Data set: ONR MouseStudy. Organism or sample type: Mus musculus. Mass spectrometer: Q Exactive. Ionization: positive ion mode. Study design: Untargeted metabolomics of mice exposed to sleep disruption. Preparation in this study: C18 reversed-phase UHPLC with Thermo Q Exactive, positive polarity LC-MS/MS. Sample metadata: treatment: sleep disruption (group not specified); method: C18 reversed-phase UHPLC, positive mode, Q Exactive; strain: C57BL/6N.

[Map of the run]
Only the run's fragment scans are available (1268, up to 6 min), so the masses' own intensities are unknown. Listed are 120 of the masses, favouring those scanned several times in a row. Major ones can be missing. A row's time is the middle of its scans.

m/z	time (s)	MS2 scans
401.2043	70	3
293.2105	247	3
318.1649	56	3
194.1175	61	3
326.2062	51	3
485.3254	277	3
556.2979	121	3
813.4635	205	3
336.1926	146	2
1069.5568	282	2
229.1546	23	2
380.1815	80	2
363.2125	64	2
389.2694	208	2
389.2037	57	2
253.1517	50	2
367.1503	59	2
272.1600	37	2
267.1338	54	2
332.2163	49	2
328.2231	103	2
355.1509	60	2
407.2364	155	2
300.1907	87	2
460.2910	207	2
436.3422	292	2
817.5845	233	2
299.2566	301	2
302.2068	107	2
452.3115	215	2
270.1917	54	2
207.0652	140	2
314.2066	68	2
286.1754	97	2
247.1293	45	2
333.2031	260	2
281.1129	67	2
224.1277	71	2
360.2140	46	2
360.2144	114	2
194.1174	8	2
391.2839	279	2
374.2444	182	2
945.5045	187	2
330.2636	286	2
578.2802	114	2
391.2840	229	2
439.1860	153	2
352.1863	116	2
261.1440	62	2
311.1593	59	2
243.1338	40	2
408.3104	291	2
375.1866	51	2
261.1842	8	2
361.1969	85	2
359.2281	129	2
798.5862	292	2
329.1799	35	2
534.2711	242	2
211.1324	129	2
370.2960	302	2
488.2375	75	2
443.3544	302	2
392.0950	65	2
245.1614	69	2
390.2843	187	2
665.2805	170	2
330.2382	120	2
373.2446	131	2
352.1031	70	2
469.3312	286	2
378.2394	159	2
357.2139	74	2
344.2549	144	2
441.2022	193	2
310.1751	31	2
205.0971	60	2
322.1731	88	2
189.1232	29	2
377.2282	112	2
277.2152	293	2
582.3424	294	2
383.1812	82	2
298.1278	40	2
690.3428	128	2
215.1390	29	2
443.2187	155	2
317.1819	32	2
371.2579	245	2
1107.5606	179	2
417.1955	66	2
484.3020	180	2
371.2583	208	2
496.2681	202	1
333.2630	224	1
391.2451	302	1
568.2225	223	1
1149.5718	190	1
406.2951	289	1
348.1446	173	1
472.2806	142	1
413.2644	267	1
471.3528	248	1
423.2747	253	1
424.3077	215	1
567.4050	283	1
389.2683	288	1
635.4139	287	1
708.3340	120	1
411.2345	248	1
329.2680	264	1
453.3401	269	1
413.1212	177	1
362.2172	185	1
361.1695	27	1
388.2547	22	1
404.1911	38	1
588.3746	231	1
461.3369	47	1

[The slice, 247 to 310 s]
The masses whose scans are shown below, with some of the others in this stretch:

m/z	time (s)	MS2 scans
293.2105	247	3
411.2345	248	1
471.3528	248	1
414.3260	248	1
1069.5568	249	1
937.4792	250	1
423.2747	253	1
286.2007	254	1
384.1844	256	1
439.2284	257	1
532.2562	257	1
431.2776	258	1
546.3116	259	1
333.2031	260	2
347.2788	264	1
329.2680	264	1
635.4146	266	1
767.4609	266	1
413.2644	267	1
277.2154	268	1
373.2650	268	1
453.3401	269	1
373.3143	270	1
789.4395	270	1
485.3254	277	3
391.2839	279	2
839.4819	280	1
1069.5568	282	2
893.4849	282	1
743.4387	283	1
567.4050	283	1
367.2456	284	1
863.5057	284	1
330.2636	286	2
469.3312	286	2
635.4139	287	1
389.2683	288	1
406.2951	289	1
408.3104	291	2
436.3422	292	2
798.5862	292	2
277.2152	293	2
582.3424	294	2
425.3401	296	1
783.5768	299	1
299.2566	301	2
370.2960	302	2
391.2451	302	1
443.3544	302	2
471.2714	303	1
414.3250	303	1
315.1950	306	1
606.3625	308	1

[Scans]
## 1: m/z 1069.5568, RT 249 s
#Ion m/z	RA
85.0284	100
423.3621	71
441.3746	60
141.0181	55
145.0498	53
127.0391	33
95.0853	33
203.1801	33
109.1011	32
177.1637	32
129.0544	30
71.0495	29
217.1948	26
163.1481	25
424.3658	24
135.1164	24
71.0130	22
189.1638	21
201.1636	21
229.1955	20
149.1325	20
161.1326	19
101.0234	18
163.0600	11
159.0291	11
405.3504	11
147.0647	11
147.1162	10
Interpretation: Likely Soyasaponin bg, CC1=C(O)C(=O)CC(OC2CC(C)(C)CC3C4=CCC5C6(C)CCC(OC7OC(C(=O)O)C(O)C(O)C7OC7OC(CO)C(O)C(O)C7OC7OC(C)C(O)C(O)C7O)C(C)(CO)C6CCC5(C)C4(C)CCC23C)O1 or a close isomer (C54H84O21, [M+H]+). Confidence 0.86.
Ranked candidates: Soyasaponin bg, CC1=C(O)C(=O)CC(OC2CC(C)(C)CC3C4=CCC5C6(C)CCC(OC7OC(C(=O)O)C(O)C(O)C7OC7OC(CO)C(O)C(O)C7OC7OC(C)C(O)C(O)C7O)C(C)(CO)C6CCC5(C)C4(C)CCC23C)O1 as [M+H]+, p=21% | Primulic acid, CC1OC(OC2C(OC3CCC4(C)C(CCC5(C)C4CC=C4C6CC(C)(C)CCC6(CO)C(O)CC45C)C3(C)C)OC(C(=O)O)C(OC3OC(COC4OC(CO)C(O)C(O)C4O)C(O)C(O)C3O)C2O)C(O)C(O)C1O as [M+H-2H2O]+, p=3% | not listed, p=76%
Peak formulas, by exact mass: 441.3746 C30H49O2+ | 423.3621 C30H47O+ | 405.3504 C30H45+ | 229.1955 C17H25+ | 217.1948 C16H25+ | 203.1801 C15H23+ | 201.1636 C15H21+ | 189.1638 C14H21+ | 177.1637 C13H21+ | 163.1481 C12H19+ | 163.0600 C6H11O5+ | 161.1326 C12H17+ | 159.0291 C6H7O5+ | 149.1325 C11H17+ | 147.1162 C11H15+ | 147.0647 C6H11O4+ | 145.0498 C6H9O4+ | 141.0181 C6H5O4+ | 135.1164 C10H15+ | 129.0544 C6H9O3+ | 127.0391 C6H7O3+ | 109.1011 C8H13+ | 101.0234 C4H5O3+ | 95.0853 C7H11+ | 85.0284 C4H5O2+ | 71.0495 C4H7O+ | 71.0130 C3H3O2+

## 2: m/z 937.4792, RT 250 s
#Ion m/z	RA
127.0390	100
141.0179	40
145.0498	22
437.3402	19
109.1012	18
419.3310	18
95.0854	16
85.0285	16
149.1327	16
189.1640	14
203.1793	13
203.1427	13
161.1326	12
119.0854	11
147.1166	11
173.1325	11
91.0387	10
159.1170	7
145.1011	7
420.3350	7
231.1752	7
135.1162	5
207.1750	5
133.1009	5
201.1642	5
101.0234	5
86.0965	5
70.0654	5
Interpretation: Tentative composition C48H73O18+. Confidence 0.81.
Peak formulas, by exact mass: 437.3402 C30H45O2+ | 419.3310 C30H43O+ | 231.1752 C16H23O+ | 207.1750 C14H23O+ | 203.1793 C15H23+ | 203.1427 C14H19O+ | 201.1642 C15H21+ | 189.1640 C14H21+ | 173.1325 C13H17+ | 161.1326 C12H17+ | 159.1170 C12H15+ | 149.1327 C11H17+ | 147.1166 C11H15+ | 145.1011 C11H13+ | 145.0498 C6H9O4+ | 141.0179 C6H5O4+ | 135.1162 C10H15+ | 133.1009 C10H13+ | 127.0390 C6H7O3+ | 119.0854 C9H11+ | 109.1012 C8H13+ | 101.0234 C4H5O3+ | 95.0854 C7H11+ | 91.0387 C3H7O3+ | 85.0285 C4H5O2+

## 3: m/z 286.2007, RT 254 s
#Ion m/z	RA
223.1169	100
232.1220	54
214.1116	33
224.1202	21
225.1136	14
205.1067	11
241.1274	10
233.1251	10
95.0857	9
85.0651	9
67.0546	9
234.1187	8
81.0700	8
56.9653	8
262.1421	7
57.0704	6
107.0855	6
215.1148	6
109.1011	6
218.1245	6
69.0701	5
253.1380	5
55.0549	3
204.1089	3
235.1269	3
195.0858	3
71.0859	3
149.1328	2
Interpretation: Ion C15H28NO4+, likely [M+NH4]+ of C15H24O4; structure open. Some main peaks are unassigned, so the spectrum may be mixed.

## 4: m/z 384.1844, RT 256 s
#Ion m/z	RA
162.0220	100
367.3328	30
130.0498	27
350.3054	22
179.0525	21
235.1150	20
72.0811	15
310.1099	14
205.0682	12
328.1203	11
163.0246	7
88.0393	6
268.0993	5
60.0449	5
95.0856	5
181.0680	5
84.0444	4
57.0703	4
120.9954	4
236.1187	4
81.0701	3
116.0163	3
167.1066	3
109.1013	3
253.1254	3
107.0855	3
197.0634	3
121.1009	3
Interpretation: Ion C19H30NO5S+, likely [M+H]+ of C19H29NO5S; structure open. Confidence 0.81. Class: Carboxylic acids and derivatives.
Peak formulas, by exact mass: 328.1203 C15H22NO5S+ (loss of C4H8) | 310.1099 C15H20NO4S+ (loss of C4H10O) | 268.0993 C13H18NO3S+ | 235.1150 C14H19OS+ | 205.0682 C12H13OS+ | 181.0680 C10H13OS+ | 179.0525 C10H11OS+ | 162.0220 C5H8NO3S+ | 130.0498 C5H8NO3+ | 95.0856 C7H11+ | 88.0393 C3H6NO2+ | 84.0444 C4H6NO+ | 72.0811 C4H10N+ | 60.0449 C2H6NO+ | 57.0703 C4H9+

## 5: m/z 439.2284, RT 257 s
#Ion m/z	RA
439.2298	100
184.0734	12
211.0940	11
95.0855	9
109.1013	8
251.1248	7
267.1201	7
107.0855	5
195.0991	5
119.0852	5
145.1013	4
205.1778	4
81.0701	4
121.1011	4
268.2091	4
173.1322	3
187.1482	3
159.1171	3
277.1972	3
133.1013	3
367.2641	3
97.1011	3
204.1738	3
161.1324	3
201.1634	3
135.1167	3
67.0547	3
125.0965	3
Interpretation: Small ions: 173.1322 C13H17+, 161.1324 C12H17+, 159.1171 C12H15+, 145.1013 C11H13+, 135.1167 C10H15+, 133.1013 C10H13+, 125.0965 C8H13O+, 121.1011 C9H13+, 119.0852 C9H11+, 109.1013 C8H13+, 107.0855 C8H11+, 97.1011 C7H13+, 95.0855 C7H11+, 81.0701 C6H9+, 67.0547 C5H7+.

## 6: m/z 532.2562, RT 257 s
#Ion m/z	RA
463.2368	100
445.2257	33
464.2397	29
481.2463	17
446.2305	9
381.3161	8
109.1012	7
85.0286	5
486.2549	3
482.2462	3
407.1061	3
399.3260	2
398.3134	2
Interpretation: Small ions: 109.1012 C8H13+, 85.0286 C4H5O2+.

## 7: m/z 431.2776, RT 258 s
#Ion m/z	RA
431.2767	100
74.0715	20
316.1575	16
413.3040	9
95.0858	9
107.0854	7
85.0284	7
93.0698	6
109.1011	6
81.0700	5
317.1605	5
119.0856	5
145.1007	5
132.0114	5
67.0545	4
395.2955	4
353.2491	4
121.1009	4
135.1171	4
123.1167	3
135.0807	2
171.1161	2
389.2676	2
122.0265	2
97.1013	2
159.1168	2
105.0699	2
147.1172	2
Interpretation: Tentative composition C24H40NaO5+. Confidence 0.59.
Peak formulas, by exact mass: 431.2767 C24H40NaO5+ (precursor) | 353.2491 C24H33O2+ | 171.1161 C13H15+ | 159.1168 C12H15+ | 147.1172 C11H15+ | 145.1007 C11H13+ | 135.1171 C10H15+ | 135.0807 C9H11O+ | 123.1167 C9H15+ | 121.1009 C9H13+ | 119.0856 C9H11+ | 109.1011 C8H13+ | 107.0854 C8H11+ | 105.0699 C8H9+ | 97.1013 C7H13+ | 95.0858 C7H11+ | 93.0698 C7H9+ | 85.0284 C4H5O2+ | 81.0700 C6H9+ | 67.0545 C5H7+

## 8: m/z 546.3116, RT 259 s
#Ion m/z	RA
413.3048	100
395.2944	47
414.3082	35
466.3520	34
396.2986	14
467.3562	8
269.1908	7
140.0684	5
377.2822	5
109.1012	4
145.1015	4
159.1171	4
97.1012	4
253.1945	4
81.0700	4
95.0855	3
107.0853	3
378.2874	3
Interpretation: Tentative composition C27H48NO8S+. A better scan would help confirm this.

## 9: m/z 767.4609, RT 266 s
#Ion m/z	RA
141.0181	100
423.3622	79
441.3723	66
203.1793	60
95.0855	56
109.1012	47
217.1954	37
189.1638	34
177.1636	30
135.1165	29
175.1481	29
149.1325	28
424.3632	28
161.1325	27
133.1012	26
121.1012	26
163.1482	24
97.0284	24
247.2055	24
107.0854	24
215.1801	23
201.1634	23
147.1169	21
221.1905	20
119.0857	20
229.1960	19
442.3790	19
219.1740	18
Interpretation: Likely Soyasaponin IV, CC1(C)CC(O)C2(C)CCC3(C)C(=CCC4C5(C)CCC(OC6OC(C(=O)O)C(O)C(O)C6OC6OCC(O)C(O)C6O)C(C)(CO)C5CCC43C)C2C1 or a close isomer (C41H66O13, [M+H]+). Confidence 0.88. Class: Prenol lipids.
Ranked candidates for C41H66O13 [M+H]+: Soyasaponin IV, CC1(C)CC(O)C2(C)CCC3(C)C(=CCC4C5(C)CCC(OC6OC(C(=O)O)C(O)C(O)C6OC6OCC(O)C(O)C6O)C(C)(CO)C5CCC43C)C2C1, p=17% | not listed, p=83%
Peak formulas, by exact mass: 442.3790 C30H50O2+• | 441.3723 C30H49O2+ | 423.3622 C30H47O+ | 247.2055 C17H27O+ | 229.1960 C17H25+ | 221.1905 C15H25O+ | 219.1740 C15H23O+ | 217.1954 C16H25+ | 215.1801 C16H23+ | 203.1793 C15H23+ | 201.1634 C15H21+ | 189.1638 C14H21+ | 177.1636 C13H21+ | 175.1481 C13H19+ | 163.1482 C12H19+ | 161.1325 C12H17+ | 149.1325 C11H17+ | 147.1169 C11H15+ | 141.0181 C6H5O4+ | 135.1165 C10H15+ | 133.1012 C10H13+ | 121.1012 C9H13+ | 119.0857 C9H11+ | 109.1012 C8H13+ | 107.0854 C8H11+ | 97.0284 C5H5O2+ | 95.0855 C7H11+

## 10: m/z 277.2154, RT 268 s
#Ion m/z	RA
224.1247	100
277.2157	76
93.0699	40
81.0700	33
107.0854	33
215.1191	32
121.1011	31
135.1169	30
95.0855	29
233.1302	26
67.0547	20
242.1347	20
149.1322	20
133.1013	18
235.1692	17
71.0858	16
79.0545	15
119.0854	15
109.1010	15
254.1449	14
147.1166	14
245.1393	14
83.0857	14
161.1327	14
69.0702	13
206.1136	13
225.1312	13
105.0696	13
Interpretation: Composition C18H29O2+; not identified further. Confidence 0.97.
Peak formulas, by exact mass: 277.2157 C18H29O2+ (precursor) | 235.1692 C15H23O2+ (loss of C3H6) | 161.1327 C12H17+ | 149.1322 C11H17+ | 147.1166 C11H15+ | 135.1169 C10H15+ | 133.1013 C10H13+ | 121.1011 C9H13+ | 119.0854 C9H11+ | 109.1010 C8H13+ | 107.0854 C8H11+ | 105.0696 C8H9+ | 95.0855 C7H11+ | 93.0699 C7H9+ | 83.0857 C6H11+ | 81.0700 C6H9+ | 79.0545 C6H7+ | 71.0858 C5H11+ | 69.0702 C5H9+ | 67.0547 C5H7+

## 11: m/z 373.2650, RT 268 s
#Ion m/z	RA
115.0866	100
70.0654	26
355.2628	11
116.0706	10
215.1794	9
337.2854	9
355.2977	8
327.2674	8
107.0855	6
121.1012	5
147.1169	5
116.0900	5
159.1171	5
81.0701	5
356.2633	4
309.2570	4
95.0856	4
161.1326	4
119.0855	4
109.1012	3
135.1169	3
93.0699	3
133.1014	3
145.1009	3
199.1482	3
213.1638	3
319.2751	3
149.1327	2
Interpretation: Small ions: 121.1012 C9H13+, 116.0706 C5H10NO2+, 115.0866 C5H11N2O+, 107.0855 C8H11+, 70.0654 C4H8N+. Possible markers: 70.0654 (proline immonium).

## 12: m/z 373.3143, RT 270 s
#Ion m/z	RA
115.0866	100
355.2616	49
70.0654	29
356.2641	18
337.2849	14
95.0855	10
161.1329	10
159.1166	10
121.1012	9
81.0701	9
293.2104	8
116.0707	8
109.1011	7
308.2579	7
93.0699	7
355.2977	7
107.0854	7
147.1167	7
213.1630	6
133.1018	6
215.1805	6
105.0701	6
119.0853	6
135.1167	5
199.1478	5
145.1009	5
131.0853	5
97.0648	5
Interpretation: Small ions: 161.1329 C12H17+, 159.1166 C12H15+, 147.1167 C11H15+, 135.1167 C10H15+, 133.1018 C10H13+, 121.1012 C9H13+, 119.0853 C9H11+, 116.0707 C5H10NO2+, 115.0866 C5H11N2O+, 109.1011 C8H13+, 107.0854 C8H11+, 105.0701 C8H9+, 95.0855 C7H11+, 93.0699 C7H9+, 81.0701 C6H9+, 70.0654 C4H8N+. Possible markers: 70.0654 (proline immonium).

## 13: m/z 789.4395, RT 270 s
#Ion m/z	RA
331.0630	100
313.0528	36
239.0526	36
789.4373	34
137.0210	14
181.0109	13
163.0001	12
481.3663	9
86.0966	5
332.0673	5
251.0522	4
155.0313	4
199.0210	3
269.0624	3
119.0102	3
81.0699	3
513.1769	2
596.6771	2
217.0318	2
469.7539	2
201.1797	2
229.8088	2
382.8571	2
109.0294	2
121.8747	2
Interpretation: Elutes with scan 9, and together they fit one molecule, C41H66O13, as [M+H]+ there and [M+Na]+ here. So this ion is probably C41H66NaO13+.
Peak formulas, by exact mass: 789.4373 C41H66NaO13+ (precursor) | 331.0630 C11H16NaO10+ | 313.0528 C11H14NaO9+ | 239.0526 C9H12NaO6+ | 181.0109 C6H6NaO5+ | 163.0001 C6H4NaO4+ | 137.0210 C5H6NaO3+

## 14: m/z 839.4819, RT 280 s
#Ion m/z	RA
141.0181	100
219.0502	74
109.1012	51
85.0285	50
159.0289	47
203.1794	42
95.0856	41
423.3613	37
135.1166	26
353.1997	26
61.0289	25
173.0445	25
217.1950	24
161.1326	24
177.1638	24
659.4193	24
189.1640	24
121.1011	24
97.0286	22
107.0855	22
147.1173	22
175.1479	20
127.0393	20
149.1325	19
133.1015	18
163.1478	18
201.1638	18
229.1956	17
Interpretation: Ion C44H71O15+, likely [M+H]+ of C44H70O15; structure open. A better scan would help confirm this. Confidence 0.72.
Peak formulas, by exact mass: 423.3613 C30H47O+ | 229.1956 C17H25+ | 219.0502 C8H11O7+ | 217.1950 C16H25+ | 203.1794 C15H23+ | 201.1638 C15H21+ | 189.1640 C14H21+ | 177.1638 C13H21+ | 175.1479 C13H19+ | 173.0445 C7H9O5+ | 163.1478 C12H19+ | 161.1326 C12H17+ | 159.0289 C6H7O5+ | 149.1325 C11H17+ | 147.1173 C11H15+ | 141.0181 C6H5O4+ | 135.1166 C10H15+ | 133.1015 C10H13+ | 127.0393 C6H7O3+ | 121.1011 C9H13+ | 109.1012 C8H13+ | 107.0855 C8H11+ | 97.0286 C5H5O2+ | 95.0856 C7H11+ | 85.0285 C4H5O2+ | 61.0289 C2H5O2+

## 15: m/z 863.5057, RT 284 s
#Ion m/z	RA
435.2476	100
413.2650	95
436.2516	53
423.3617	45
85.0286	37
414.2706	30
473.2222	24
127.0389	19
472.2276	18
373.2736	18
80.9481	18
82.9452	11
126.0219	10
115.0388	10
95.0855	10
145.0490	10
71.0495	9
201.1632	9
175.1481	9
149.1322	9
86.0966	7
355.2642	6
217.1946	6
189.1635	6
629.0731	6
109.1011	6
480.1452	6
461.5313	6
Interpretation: Small ions: 149.1322 C11H17+, 115.0388 C5H7O3+, 109.1011 C8H13+, 95.0855 C7H11+, 86.0966 C5H12N+, 85.0286 C4H5O2+, 71.0495 C4H7O+.

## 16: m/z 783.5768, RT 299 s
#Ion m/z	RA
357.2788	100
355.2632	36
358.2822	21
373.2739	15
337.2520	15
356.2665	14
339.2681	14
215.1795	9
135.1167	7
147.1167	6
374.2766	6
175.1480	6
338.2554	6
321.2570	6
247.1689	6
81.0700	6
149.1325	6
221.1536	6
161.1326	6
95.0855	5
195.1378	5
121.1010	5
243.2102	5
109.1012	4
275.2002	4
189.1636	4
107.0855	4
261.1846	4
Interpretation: [M+H]+ of C48H78O8; a weak lead is CC(CCC(=O)O)C1CCC2C3C(O)CC4CC(OC(=O)CCC(C)C5CCC6C7C(O)CC8CC(O)CCC8(C)C7CC(O)C56C)CCC4(C)C3CCC12C or something close to it. Confidence 0.51.
Ranked candidates for C48H78O8 [M+H]+: CC(CCC(=O)O)C1CCC2C3C(O)CC4CC(OC(=O)CCC(C)C5CCC6C7C(O)CC8CC(O)CCC8(C)C7CC(O)C56C)CCC4(C)C3CCC12C, p=38% | CC(CCC(=O)OC1CCC2(C)C(C1)CC(O)C1C2CC(O)C2(C)C(C(C)CCC(=O)O)CCC12)C1CCC2C3CCC4CC(O)CCC4(C)C3CC(O)C12C, p=10% | CC(CCC(=O)OC1CCC2(C)C(C1)CC(O)C1C2CC(O)C2(C)C(C(C)CCC(=O)O)CCC12)C1CCC2C3C(O)CC4CC(O)CCC4(C)C3CCC12C, p=7% | not listed, p=45%
Peak formulas, by exact mass: 373.2739 C24H37O3+ | 357.2788 C24H37O2+ | 355.2632 C24H35O2+ | 339.2681 C24H35O+ | 337.2520 C24H33O+ | 321.2570 C24H33+ | 275.2002 C18H27O2+ | 247.1689 C16H23O2+ | 243.2102 C18H27+ | 221.1536 C14H21O2+ | 215.1795 C16H23+ | 195.1378 C12H19O2+ | 189.1636 C14H21+ | 175.1480 C13H19+ | 161.1326 C12H17+ | 149.1325 C11H17+ | 147.1167 C11H15+ | 135.1167 C10H15+ | 121.1010 C9H13+ | 109.1012 C8H13+ | 107.0855 C8H11+ | 95.0855 C7H11+ | 81.0700 C6H9+

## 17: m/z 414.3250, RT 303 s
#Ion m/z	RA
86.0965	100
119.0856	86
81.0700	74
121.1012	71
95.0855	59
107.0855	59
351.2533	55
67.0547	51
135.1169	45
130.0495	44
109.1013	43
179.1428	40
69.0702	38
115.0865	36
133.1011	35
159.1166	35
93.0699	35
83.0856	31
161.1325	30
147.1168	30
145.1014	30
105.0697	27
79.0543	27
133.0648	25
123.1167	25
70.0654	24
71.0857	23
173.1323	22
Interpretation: Small ions: 173.1323 C13H17+, 161.1325 C12H17+, 159.1166 C12H15+, 147.1168 C11H15+, 145.1014 C11H13+, 135.1169 C10H15+, 133.1011 C10H13+, 130.0495 C5H8NO3+, 123.1167 C9H15+, 121.1012 C9H13+, 119.0856 C9H11+, 115.0865 C5H11N2O+, 109.1013 C8H13+, 107.0855 C8H11+, 105.0697 C8H9+, 95.0855 C7H11+, 93.0699 C7H9+, 86.0965 C5H12N+, 83.0856 C6H11+, 81.0700 C6H9+, 79.0543 C6H7+, 71.0857 C5H11+, 70.0654 C4H8N+, 69.0702 C5H9+, 67.0547 C5H7+. Possible markers: 86.0965 (leucine or isoleucine immonium), 70.0654 (proline immonium).

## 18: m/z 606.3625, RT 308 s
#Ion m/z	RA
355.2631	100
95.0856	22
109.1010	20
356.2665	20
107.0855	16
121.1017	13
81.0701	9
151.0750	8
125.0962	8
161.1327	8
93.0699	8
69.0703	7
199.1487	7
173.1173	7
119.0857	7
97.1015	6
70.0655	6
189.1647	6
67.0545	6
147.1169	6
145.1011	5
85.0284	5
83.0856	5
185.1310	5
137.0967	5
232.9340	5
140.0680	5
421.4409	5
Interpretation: Small ions: 161.1327 C12H17+, 147.1169 C11H15+, 145.1011 C11H13+, 137.0967 C9H13O+, 121.1017 C9H13+, 119.0857 C9H11+, 109.1010 C8H13+, 107.0855 C8H11+, 97.1015 C7H13+, 95.0856 C7H11+, 93.0699 C7H9+, 85.0284 C4H5O2+, 83.0856 C6H11+, 81.0701 C6H9+, 70.0655 C4H8N+, 69.0703 C5H9+, 67.0545 C5H7+. Candidate ion formulas, none certain: C33H52NO9+, score 0.49.

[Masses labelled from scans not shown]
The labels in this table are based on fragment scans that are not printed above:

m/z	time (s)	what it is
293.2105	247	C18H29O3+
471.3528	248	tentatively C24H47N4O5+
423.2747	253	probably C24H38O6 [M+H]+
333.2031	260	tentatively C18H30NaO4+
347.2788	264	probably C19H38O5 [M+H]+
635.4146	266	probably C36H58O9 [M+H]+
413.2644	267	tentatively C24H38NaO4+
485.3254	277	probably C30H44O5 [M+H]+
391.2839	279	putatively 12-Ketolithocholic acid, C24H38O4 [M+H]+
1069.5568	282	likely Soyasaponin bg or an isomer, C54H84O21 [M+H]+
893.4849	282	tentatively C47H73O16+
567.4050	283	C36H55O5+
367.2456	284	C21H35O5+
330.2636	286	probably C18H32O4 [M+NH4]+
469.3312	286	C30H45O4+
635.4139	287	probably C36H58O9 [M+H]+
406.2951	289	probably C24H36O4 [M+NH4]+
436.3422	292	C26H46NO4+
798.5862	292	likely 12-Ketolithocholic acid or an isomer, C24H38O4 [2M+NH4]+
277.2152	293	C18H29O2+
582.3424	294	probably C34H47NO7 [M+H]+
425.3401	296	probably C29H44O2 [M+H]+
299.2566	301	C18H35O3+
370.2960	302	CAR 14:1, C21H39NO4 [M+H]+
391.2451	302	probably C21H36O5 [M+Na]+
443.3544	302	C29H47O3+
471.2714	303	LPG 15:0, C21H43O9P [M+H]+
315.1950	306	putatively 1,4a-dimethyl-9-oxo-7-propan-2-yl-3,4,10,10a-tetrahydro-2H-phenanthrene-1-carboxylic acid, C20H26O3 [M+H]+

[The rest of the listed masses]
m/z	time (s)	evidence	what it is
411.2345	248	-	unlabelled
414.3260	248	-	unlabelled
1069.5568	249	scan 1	likely Soyasaponin bg or an isomer, C54H84O21 [M+H]+
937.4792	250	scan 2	tentatively C48H73O18+
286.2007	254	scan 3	probably C15H24O4 [M+NH4]+ (the spectrum may be mixed)
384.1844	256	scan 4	probably C19H29NO5S [M+H]+
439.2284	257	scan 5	unlabelled
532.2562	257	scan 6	unlabelled
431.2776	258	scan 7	tentatively C24H40NaO5+
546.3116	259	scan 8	tentatively C27H48NO8S+
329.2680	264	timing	probably [M+H-H2O]+ of the molecule that gives 347.2788 (C19H38O5)
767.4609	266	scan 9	likely Soyasaponin IV or an isomer, C41H66O13 [M+H]+
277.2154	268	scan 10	C18H29O2+
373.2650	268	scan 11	unlabelled
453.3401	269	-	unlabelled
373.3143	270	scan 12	unlabelled
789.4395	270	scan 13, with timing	probably [M+Na]+ of the molecule that gives 767.4609 (likely Soyasaponin IV or an isomer)
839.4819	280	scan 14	probably C44H70O15 [M+H]+
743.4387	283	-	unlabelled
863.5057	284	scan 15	unlabelled
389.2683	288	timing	probably [M+H]+ of the molecule that gives 406.2951 (C24H36O4)
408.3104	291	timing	probably [M+NH4]+ of the molecule that gives 798.5862 (likely 12-Ketolithocholic acid or an isomer)
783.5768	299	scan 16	tentatively CC(CCC(=O)O)C1CCC2C3C(O)CC4CC(OC(=O)CCC(C)C5CCC6C7C(O)CC8CC(O)CCC8(C)C7CC(O)C56C)CCC4(C)C3CCC12C or an isomer, C48H78O8 [M+H]+
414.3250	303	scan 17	unlabelled
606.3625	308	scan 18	unlabelled

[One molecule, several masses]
- At 264 s, 2 masses probably come from one molecule, C19H38O5: 347.2788 [M+H]+ and 329.2680 [M+H-H2O]+.
- At 266 s, 2 masses probably come from one molecule, likely Soyasaponin IV or an isomer (C41H66O13): 767.4609 [M+H]+ and 789.4395 [M+Na]+.
- At 289 s, 2 masses probably come from one molecule, C24H36O4: 406.2951 [M+NH4]+ and 389.2683 [M+H]+.
- At 292 s, 2 masses probably come from one molecule, likely 12-Ketolithocholic acid or an isomer (C24H38O4): 798.5862 [2M+NH4]+ and 408.3104 [M+NH4]+.